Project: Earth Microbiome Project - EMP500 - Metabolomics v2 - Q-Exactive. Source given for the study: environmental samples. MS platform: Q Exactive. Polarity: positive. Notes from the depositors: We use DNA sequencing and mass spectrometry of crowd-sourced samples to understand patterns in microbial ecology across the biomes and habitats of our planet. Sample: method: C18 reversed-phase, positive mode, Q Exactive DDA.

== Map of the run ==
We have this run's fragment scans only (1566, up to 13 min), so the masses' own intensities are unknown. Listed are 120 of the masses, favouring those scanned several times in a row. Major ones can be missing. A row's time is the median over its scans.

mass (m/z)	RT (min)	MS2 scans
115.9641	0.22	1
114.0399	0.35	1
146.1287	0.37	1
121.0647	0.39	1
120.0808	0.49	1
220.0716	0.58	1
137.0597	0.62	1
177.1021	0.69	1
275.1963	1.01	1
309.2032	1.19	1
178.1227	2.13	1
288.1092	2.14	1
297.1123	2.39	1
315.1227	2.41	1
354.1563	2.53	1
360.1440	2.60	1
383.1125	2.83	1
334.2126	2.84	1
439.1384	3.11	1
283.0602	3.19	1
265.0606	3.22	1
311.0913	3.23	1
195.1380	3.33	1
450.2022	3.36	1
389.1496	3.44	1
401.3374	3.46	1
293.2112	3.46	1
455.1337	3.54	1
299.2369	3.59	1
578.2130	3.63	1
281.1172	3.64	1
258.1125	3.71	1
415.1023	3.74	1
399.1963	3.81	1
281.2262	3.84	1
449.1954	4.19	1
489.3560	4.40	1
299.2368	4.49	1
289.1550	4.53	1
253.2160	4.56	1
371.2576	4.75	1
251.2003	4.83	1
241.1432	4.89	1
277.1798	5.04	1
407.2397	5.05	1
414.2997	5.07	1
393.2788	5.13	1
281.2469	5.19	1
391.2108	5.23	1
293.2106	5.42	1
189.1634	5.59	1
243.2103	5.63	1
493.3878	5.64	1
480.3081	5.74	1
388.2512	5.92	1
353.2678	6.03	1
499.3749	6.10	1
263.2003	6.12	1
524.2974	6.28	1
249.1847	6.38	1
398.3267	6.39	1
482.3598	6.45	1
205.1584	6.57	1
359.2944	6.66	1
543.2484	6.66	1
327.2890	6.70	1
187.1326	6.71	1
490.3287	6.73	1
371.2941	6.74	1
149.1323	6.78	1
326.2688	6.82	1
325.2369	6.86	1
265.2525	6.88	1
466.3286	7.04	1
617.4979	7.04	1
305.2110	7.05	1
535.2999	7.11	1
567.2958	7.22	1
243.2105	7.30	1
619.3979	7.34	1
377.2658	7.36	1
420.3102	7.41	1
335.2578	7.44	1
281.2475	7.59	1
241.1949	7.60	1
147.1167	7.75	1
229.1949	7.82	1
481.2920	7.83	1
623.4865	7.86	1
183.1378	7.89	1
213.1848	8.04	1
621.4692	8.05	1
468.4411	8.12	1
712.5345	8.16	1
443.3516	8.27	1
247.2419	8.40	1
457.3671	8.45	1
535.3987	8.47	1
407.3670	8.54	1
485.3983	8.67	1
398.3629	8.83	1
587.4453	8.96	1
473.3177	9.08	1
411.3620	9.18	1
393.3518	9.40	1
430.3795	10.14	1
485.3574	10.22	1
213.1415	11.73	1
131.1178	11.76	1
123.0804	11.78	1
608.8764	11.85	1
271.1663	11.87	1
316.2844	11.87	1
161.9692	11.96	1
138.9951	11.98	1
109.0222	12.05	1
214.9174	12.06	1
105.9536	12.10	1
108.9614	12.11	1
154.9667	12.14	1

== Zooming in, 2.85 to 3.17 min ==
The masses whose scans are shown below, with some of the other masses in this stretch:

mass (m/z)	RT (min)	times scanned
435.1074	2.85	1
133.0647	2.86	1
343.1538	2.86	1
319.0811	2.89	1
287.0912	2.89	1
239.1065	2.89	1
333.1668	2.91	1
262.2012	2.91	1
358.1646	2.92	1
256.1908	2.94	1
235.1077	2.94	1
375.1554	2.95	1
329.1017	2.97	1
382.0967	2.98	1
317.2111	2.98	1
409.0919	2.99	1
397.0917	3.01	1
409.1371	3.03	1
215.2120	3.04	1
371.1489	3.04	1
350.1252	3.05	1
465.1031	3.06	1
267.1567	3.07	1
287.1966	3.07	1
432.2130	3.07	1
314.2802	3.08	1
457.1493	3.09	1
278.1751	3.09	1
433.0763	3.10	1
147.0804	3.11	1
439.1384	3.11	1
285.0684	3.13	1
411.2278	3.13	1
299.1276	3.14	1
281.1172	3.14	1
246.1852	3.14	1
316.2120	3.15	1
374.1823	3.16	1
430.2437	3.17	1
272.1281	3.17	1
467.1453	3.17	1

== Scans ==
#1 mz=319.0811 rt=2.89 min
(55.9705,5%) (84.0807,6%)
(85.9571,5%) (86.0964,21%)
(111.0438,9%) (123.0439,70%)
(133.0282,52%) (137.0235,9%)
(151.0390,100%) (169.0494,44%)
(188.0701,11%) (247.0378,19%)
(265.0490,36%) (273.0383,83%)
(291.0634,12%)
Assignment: Assigned product ions: 273.0383 C14H9O6+, 151.0390 C8H7O3+, 123.0439 C7H7O2+. Formula only (level 4): C16H14O7, [M+H]+.

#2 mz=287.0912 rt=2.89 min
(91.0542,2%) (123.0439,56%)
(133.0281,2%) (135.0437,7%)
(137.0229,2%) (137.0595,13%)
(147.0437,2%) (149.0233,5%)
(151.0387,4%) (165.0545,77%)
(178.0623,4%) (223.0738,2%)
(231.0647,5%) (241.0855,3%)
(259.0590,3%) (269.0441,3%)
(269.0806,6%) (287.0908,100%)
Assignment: Assigned product ions: 165.0545 C9H9O3+, 137.0595 C8H9O2+, 123.0439 C7H7O2+. Ion C16H15O5+, likely [M+H]+ of C16H14O5; structure open.

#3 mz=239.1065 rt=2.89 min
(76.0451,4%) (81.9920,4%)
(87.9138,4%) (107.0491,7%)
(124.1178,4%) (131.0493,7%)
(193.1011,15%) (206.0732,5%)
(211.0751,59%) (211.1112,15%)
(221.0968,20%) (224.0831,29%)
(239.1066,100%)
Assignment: Assigned product ions: 221.0968 C16H13O+, 211.1112 C15H15O+, 211.0751 C14H11O2+, 193.1011 C15H13+. The ion is C16H15O2+.

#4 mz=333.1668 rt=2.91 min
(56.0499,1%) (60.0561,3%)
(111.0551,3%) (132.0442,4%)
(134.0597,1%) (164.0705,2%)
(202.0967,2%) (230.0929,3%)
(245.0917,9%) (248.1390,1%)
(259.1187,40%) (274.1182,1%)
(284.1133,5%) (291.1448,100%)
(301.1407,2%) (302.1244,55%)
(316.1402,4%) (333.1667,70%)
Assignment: Losses from the precursor: CH5N to 302.1244. Tentative composition C15H21N6O3+. This scan alone may not settle the call.

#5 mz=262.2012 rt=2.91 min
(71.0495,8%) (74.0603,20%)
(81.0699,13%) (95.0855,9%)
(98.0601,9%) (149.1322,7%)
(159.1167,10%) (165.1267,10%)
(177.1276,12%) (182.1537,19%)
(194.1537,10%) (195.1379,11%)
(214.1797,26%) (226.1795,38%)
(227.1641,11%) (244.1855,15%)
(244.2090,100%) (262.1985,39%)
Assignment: Losses from the precursor: H2O + NH3 to 227.1641, 2 H2O to 226.1795. Tentative composition C13H28NO4+.

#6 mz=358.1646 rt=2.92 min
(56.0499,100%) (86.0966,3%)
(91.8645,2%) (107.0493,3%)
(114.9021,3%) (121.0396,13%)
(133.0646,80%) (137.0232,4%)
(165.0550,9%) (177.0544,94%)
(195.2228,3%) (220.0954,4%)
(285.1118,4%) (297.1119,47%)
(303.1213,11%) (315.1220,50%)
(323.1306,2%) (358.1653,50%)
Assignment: Fragments: 315.1220 C18H19O5+, 297.1119 C18H17O4+, 177.0544 C10H9O3+, 165.0550 C9H9O3+, 133.0646 C9H9O+, 56.0499 C3H6N+. Tentative composition C20H24NO5+.

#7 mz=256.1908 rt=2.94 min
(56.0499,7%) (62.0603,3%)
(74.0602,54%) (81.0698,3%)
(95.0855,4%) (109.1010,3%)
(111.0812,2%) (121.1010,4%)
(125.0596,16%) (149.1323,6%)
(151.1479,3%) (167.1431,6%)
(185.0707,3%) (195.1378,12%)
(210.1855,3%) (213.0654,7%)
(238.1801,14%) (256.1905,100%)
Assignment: Fragment formulas: 238.1801 C14H24NO2+, 125.0596 C7H9O2+, 74.0602 C3H8NO+. Ion C14H26NO3+, likely [M+H]+ of C14H25NO3; structure open.

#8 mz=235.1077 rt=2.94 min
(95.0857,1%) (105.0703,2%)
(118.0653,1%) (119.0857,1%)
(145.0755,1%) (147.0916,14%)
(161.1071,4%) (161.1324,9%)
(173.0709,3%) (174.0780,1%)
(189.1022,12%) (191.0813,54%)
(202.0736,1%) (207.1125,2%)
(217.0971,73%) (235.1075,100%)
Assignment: Losses from the precursor: H2O to 217.0971, CH2O2 to 189.1022. Assigned ions: 217.0971 C12H13N2O2+, 191.0813 C10H11N2O2+, 189.1022 C11H13N2O+, 147.0916 C9H11N2+. Tentatively 4-(2-hydroxyethyl)-6,7-dimethyl-1H-quinoxaline-2,3-dione, Cc1cc2[nH]c(=O)c(=O)n(CCO)c2cc1C (C12H14N2O3, [M+H]+).
Ranked candidates for C12H14N2O3 [M+H]+: 4-(2-hydroxyethyl)-6,7-dimethyl-1H-quinoxaline-2,3-dione, Cc1cc2[nH]c(=O)c(=O)n(CCO)c2cc1C: 0.58 | not listed: 0.42

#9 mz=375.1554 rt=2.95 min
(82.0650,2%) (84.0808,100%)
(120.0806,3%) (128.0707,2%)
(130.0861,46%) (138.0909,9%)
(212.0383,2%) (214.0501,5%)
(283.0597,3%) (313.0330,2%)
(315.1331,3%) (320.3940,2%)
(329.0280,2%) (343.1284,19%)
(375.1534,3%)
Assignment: Losses from the precursor: CH4O to 343.1284. Fragments with one fitting formula: 138.0909 C8H12NO+, 130.0861 C6H12NO2+, 84.0808 C5H10N+. Possible markers: 84.0808 (lysine or pipecolate immonium). Formula candidates: C19H23N2O6+ 0.50.

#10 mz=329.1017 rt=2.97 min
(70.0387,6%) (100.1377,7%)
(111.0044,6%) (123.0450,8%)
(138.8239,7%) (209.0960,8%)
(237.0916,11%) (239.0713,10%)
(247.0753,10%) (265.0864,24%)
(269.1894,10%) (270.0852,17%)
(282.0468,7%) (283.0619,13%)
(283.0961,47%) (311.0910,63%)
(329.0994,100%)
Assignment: Losses from the precursor: H2O to 311.0910, CH2O2 to 283.0961, CH2O2 + H2O to 265.0864. Formula candidates: C18H17O6+ 0.95. The first would be C18H16O6 as [M+H]+. If C18H17O6+: peaks explained: 311.0910 C18H15O5+, 283.0961 C17H15O4+, 265.0864 C17H13O3+, 247.0753 C17H11O2+, 237.0916 C16H13O2+, 209.0960 C15H13O+.

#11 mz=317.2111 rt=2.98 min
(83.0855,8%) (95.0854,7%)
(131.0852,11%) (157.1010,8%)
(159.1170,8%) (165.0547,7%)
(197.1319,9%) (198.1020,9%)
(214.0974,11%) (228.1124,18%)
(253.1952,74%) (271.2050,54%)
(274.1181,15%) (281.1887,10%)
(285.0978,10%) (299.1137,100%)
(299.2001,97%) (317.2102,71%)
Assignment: Losses from the precursor: H2O to 299.2001, CH2O2 to 271.2050, CH2O2 + H2O to 253.1952. Fragment formulas: 299.2001 C20H27O2+, 271.2050 C19H27O+, 253.1952 C19H25+, 197.1319 C15H17+, 131.0852 C10H11+, 83.0855 C6H11+. Ion C20H29O3+, likely [M+H]+ of C20H28O3; structure open.
Ranked candidates for C20H28O3 [M+H]+: CC12CC34CCC5C6(C)CCCC5(COC6=O)C3C(CC1C4)O2: 0.15 | C=C1CC23CC1CCC2C1(C)CCCC2(C)C(=O)OC(C21)C3O: 0.05 | C=C1CC23CCC1CC2C1(C)CCCC2(C)C(=O)OC(C21)C3O: 0.04 | not listed: 0.76

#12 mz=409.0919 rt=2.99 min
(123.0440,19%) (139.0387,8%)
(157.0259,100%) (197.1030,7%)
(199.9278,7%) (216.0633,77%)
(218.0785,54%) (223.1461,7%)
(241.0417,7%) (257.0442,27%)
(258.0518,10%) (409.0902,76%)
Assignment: Fragments with one fitting formula: 139.0387 C7H7O3+, 123.0440 C7H7O2+.

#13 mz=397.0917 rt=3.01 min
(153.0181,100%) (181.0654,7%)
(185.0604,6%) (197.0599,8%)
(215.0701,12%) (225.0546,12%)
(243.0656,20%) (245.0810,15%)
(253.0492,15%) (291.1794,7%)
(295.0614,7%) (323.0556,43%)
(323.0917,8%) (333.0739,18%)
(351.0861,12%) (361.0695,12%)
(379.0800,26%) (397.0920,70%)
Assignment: The ion is C21H17O8+.

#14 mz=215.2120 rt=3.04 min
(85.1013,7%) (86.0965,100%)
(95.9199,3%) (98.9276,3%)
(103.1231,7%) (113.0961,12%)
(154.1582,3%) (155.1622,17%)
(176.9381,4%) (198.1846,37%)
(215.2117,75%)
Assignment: Fragments: 198.1846 C12H24NO+, 86.0965 C5H12N+. Ion C12H27N2O+, likely [M+H]+ of C12H26N2O; structure open. Likely class: Carboximidic acids and derivatives.

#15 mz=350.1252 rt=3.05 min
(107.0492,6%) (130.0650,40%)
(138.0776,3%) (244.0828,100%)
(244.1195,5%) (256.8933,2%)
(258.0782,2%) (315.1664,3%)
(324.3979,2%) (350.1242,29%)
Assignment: Fragments with one fitting formula: 130.0650 C9H8N+, 107.0492 C7H7O+. Possible markers: 130.0650 (indole methylene).

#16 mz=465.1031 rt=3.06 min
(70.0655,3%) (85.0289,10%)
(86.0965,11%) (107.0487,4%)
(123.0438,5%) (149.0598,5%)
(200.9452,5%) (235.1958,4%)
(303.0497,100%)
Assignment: Losses from the precursor: C6H10O5 to 303.0497. Fragments with one fitting formula: 123.0438 C7H7O2+, 86.0965 C5H12N+.

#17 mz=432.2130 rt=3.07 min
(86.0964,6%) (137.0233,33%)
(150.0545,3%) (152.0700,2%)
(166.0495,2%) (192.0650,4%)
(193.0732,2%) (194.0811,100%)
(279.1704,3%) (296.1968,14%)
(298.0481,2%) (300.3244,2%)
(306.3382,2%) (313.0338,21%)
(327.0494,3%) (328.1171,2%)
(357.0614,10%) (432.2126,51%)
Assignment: Fragments: 296.1968 C15H26N3O3+, 194.0811 C10H12NO3+, 137.0233 C7H5O3+, 86.0964 C5H12N+. The ion is C22H30N3O6+.

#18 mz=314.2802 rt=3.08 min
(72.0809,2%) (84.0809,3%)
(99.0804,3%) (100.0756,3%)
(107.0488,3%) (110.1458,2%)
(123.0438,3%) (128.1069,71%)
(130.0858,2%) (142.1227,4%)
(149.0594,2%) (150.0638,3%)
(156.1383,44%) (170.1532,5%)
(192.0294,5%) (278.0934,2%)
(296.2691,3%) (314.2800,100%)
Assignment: Assigned product ions: 170.1532 C10H20NO+, 156.1383 C9H18NO+, 142.1227 C8H16NO+, 128.1069 C7H14NO+. Tentative composition C17H36N3O2+.

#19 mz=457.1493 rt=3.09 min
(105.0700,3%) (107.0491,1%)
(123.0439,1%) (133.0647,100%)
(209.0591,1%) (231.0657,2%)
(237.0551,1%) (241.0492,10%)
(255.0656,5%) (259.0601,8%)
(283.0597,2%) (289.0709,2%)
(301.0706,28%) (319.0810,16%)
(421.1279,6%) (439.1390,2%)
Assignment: Fragment formulas: 421.1279 C24H21O7+, 319.0810 C16H15O7+, 301.0706 C16H13O6+, 259.0601 C14H11O5+, 241.0492 C14H9O4+, 133.0647 C9H9O+. Precursor ion composition C24H25O9+; no structure assigned.

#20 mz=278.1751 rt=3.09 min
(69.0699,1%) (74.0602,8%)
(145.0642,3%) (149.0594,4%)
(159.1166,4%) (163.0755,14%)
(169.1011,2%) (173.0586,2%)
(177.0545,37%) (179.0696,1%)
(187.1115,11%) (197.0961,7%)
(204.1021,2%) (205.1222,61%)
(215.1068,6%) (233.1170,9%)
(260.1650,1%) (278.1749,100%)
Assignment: Assigned ions: 233.1170 C14H17O3+, 205.1222 C13H17O2+, 187.1115 C13H15O+, 177.0545 C10H9O3+, 163.0755 C10H11O2+, 74.0602 C3H8NO+. The ion is C16H24NO3+.

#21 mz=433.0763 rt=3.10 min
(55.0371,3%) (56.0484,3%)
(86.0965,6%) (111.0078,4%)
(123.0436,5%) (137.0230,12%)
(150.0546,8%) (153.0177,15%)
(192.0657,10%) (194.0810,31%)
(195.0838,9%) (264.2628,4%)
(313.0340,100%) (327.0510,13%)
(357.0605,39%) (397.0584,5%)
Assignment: Fragments with one fitting formula: 86.0965 C5H12N+. Formula candidates: C17H19N2NaO8P+ 0.26.

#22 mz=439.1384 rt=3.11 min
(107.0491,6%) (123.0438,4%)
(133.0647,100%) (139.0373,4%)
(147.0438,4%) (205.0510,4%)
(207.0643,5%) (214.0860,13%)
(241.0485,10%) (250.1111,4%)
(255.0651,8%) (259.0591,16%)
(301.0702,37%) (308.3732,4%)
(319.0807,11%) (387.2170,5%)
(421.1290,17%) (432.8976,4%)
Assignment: Losses from the precursor: H2O to 421.1290. Fragments with one fitting formula: 107.0491 C7H7O+.

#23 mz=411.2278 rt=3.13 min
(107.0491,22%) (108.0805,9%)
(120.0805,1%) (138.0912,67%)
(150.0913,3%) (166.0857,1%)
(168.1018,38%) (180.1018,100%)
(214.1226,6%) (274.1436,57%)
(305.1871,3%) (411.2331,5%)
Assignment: Peaks explained: 274.1436 C16H20NO3+, 180.1018 C10H14NO2+, 138.0912 C8H12NO+. Ion C24H31N2O4+, likely [M+H]+ of C24H30N2O4; structure open.

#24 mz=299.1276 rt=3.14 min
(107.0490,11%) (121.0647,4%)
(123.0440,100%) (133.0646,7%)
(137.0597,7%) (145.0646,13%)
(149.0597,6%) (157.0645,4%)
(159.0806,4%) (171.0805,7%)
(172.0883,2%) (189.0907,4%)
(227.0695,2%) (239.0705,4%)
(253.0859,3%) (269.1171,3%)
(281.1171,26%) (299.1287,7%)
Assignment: The ion is C18H19O4+.

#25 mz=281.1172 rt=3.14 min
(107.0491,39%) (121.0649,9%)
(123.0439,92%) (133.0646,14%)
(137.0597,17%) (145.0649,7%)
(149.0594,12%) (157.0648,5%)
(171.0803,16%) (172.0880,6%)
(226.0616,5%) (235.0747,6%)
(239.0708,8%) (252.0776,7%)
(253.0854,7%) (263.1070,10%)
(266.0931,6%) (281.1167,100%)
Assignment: Peaks explained: 123.0439 C7H7O2+, 107.0491 C7H7O+. The ion is C18H17O3+.

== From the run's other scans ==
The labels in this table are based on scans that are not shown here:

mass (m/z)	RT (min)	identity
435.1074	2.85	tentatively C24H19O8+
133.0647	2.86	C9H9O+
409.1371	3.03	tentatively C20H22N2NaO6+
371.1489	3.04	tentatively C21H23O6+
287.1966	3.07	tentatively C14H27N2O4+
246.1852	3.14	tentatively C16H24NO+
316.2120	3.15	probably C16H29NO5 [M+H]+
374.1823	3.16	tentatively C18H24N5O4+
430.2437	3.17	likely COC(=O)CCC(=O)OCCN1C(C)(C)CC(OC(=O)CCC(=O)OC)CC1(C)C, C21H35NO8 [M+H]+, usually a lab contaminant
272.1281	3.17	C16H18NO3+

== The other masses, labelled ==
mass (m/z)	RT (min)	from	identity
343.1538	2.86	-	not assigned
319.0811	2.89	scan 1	probably C16H14O7 [M+H]+
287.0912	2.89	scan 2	probably C16H14O5 [M+H]+
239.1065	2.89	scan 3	C16H15O2+
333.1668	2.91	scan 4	tentatively C15H21N6O3+
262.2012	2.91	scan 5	tentatively C13H28NO4+
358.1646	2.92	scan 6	tentatively C20H24NO5+
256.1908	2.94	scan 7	probably C14H25NO3 [M+H]+
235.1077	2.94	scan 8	tentatively 4-(2-hydroxyethyl)-6,7-dimethyl-1H-quinoxaline-2,3-dione, C12H14N2O3 [M+H]+
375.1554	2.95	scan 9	not assigned
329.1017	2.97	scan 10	not assigned
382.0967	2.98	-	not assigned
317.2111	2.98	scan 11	probably C20H28O3 [M+H]+
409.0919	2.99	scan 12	not assigned
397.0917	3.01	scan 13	C21H17O8+
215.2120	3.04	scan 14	probably C12H26N2O [M+H]+
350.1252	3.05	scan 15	not assigned
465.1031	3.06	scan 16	not assigned
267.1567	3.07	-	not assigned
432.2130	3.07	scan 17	C22H30N3O6+
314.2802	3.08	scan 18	tentatively C17H36N3O2+
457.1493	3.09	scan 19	C24H25O9+
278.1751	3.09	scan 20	C16H24NO3+
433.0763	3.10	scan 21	not assigned
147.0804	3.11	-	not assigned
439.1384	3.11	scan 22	not assigned
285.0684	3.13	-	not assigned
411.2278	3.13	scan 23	probably C24H30N2O4 [M+H]+
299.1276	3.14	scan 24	C18H19O4+
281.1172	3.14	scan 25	C18H17O3+
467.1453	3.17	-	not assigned